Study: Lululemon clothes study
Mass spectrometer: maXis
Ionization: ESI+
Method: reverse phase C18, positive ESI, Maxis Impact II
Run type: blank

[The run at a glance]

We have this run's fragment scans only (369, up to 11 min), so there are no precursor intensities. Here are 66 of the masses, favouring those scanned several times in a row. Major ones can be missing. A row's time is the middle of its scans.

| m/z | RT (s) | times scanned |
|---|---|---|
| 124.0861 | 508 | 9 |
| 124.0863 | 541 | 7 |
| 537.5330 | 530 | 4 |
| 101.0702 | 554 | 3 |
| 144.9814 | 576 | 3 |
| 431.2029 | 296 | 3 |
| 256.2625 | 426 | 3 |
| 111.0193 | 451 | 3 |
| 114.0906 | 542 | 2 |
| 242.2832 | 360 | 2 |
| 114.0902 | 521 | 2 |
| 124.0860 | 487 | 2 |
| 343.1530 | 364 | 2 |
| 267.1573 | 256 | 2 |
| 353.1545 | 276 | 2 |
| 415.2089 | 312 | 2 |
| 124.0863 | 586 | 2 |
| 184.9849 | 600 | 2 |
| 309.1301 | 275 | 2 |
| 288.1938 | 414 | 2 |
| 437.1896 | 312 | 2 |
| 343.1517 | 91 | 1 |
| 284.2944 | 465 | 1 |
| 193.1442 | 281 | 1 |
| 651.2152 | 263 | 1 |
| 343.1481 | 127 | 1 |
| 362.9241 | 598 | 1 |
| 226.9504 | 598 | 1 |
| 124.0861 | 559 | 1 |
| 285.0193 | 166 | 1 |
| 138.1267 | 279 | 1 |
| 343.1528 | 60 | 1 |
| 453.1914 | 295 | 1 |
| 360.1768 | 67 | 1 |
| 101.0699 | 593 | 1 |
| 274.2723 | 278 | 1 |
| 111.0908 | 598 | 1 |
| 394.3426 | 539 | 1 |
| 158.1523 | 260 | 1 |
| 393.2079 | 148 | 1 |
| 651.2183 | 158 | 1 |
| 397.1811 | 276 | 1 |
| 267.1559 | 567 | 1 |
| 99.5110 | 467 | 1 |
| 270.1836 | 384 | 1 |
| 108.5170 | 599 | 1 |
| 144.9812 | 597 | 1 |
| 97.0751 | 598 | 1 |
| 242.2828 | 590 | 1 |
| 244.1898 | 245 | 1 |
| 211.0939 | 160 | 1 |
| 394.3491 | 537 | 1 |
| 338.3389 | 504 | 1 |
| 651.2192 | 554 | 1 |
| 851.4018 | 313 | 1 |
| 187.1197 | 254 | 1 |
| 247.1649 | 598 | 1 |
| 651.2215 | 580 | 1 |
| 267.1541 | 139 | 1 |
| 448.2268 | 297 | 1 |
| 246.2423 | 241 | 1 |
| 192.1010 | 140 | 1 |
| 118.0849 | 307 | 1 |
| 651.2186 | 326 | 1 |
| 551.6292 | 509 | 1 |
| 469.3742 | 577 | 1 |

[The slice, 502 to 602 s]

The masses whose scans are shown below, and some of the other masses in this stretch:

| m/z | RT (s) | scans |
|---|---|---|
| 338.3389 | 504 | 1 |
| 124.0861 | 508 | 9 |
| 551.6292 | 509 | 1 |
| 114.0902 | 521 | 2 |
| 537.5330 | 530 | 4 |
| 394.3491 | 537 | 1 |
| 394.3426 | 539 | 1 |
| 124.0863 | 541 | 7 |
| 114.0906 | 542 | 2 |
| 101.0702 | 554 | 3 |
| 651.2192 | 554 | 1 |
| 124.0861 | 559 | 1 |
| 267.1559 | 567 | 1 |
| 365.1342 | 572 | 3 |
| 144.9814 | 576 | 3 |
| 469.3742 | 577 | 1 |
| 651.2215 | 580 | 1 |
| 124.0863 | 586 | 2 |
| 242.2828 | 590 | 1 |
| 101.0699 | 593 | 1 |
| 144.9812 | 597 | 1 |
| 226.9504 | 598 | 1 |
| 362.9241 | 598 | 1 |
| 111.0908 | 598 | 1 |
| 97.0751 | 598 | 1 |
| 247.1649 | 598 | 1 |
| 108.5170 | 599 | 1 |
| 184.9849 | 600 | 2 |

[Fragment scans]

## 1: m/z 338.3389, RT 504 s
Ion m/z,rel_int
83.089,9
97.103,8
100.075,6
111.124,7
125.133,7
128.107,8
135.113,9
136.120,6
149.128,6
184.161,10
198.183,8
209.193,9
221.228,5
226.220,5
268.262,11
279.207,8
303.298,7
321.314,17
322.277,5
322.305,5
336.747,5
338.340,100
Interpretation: Tentative composition C22H44NO+. This scan alone may not settle the call.

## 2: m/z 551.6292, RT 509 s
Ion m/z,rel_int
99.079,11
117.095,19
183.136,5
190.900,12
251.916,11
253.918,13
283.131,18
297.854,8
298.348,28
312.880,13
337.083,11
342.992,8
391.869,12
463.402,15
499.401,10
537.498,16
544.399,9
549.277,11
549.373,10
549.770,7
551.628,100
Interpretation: Tentative composition C38H80N+. What was isolated is the M+1 isotope of that ion.

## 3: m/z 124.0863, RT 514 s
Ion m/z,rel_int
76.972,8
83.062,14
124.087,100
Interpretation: The ion is C6H10N3+. This scan alone may not settle the call. Confidence 0.98.
Assigned peaks:
83.062: C4H7N2+ (loss of C2H3N)
124.087: C6H10N3+ (precursor)

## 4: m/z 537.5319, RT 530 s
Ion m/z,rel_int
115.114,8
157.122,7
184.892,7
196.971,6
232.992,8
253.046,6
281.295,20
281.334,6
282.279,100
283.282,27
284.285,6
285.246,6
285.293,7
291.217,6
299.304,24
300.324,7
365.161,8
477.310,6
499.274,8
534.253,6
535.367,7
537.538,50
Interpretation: [M+H]+ of C34H68N2O2; a weak lead is N-[2-(hexadecanoylamino)ethyl]hexadecanamide, CCCCCCCCCCCCCCCC(=O)NCCNC(=O)CCCCCCCCCCCCCCC or something close to it. This scan alone may not settle the call. Confidence 0.59.
Assigned peaks:
157.122: C9H17O2+
281.295: C18H37N2+
282.279: C18H36NO+
285.293: C17H37N2O+
299.304: C18H39N2O+
300.324: C19H42NO+
537.538: C34H69N2O2+ (precursor)

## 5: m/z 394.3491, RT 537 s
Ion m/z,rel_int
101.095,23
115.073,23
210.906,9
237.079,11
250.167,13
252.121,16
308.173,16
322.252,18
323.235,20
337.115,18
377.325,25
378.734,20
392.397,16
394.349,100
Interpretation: Tentative composition C28H44N+. This scan alone may not settle the call. Much of the strong signal is not assigned to this ion.

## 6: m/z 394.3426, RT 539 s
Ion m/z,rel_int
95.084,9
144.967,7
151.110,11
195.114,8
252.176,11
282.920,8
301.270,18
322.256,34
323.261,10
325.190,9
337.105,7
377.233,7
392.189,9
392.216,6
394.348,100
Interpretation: Tentative composition C28H44N+. This scan alone may not settle the call.

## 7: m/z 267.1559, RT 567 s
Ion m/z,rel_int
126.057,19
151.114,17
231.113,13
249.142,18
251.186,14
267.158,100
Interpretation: Tentative composition C15H23O4+. This scan alone may not settle the call.

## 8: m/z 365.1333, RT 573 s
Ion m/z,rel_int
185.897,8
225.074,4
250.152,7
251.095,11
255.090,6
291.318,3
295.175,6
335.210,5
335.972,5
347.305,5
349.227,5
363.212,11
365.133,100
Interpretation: Tentative composition C20H22NaO5+. This ion alone may not settle the call.

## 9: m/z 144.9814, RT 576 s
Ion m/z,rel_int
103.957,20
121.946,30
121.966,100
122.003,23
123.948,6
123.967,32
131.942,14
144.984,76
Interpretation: Tentative composition C5H2N2NaS+. This scan alone may not settle the call. Much of the strong signal is not assigned to this ion.

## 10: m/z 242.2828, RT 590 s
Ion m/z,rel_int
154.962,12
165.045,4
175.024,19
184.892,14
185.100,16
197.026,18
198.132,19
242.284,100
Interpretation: Tentative composition C16H36N+. This scan alone may not settle the call.

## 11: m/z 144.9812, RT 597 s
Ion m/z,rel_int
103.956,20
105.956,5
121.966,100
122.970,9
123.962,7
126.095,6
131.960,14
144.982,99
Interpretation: Reads as inorganic or metal-containing ion. Confidence 0.80.

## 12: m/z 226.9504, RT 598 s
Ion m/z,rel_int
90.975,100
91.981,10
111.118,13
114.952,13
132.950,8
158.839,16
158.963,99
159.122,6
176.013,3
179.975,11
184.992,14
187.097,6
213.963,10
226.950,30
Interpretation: Reads as salt cluster ion. Confidence 0.97.

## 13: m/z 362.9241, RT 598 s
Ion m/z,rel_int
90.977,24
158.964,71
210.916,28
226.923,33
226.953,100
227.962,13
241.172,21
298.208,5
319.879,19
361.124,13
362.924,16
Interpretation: Reads as salt cluster ion. This scan alone may not settle the call. Confidence 0.58.

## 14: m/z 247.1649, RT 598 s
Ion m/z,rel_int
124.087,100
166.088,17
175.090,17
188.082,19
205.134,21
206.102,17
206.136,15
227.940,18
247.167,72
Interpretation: Tentative composition C12H19N6+. This scan alone may not settle the call. Confidence 0.80.
Assigned peaks:
124.087: C6H10N3+ (loss of C6H9N3)
247.167: C12H19N6+ (precursor)

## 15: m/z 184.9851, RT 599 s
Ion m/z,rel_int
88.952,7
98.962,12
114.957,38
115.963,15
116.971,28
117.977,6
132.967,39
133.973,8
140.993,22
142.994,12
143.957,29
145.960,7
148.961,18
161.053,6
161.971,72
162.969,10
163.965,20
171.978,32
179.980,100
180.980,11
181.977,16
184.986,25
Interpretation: Reads as inorganic or metal-containing ion. Confidence 0.80.

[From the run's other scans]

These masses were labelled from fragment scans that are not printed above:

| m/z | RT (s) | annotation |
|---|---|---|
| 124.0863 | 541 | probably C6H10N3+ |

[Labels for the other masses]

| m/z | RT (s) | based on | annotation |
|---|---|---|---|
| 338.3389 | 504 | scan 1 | tentatively C22H44NO+ |
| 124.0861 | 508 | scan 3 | probably C6H10N3+ |
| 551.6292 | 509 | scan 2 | perhaps an isotope peak of C38H80N+ |
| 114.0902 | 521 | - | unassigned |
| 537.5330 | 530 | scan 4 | tentatively N-[2-(hexadecanoylamino)ethyl]hexadecanamide or an isomer, C34H68N2O2 [M+H]+, usually a lab contaminant |
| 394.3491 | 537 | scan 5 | tentatively C28H44N+ (the spectrum may be mixed) |
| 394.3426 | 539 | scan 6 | tentatively C28H44N+ |
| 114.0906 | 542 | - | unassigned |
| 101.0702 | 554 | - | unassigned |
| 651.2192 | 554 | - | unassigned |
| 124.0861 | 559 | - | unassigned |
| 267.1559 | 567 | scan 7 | tentatively C15H23O4+ |
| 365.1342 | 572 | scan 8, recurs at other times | tentatively C20H22NaO5+ (perhaps background, or a peak's tail) |
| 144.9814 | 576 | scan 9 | tentatively C5H2N2NaS+ (the spectrum may be mixed) |
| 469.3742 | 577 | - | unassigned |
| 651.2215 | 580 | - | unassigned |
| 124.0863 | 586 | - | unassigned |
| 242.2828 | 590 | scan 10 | tentatively C16H36N+ |
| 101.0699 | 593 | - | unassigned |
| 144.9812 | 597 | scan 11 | probably an inorganic or metal-containing ion |
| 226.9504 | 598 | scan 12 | probably a salt cluster ion |
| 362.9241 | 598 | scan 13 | probably a salt cluster ion |
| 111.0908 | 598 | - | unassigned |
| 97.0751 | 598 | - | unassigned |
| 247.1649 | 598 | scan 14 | tentatively C12H19N6+ |
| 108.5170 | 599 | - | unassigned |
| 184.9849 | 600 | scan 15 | probably an inorganic or metal-containing ion |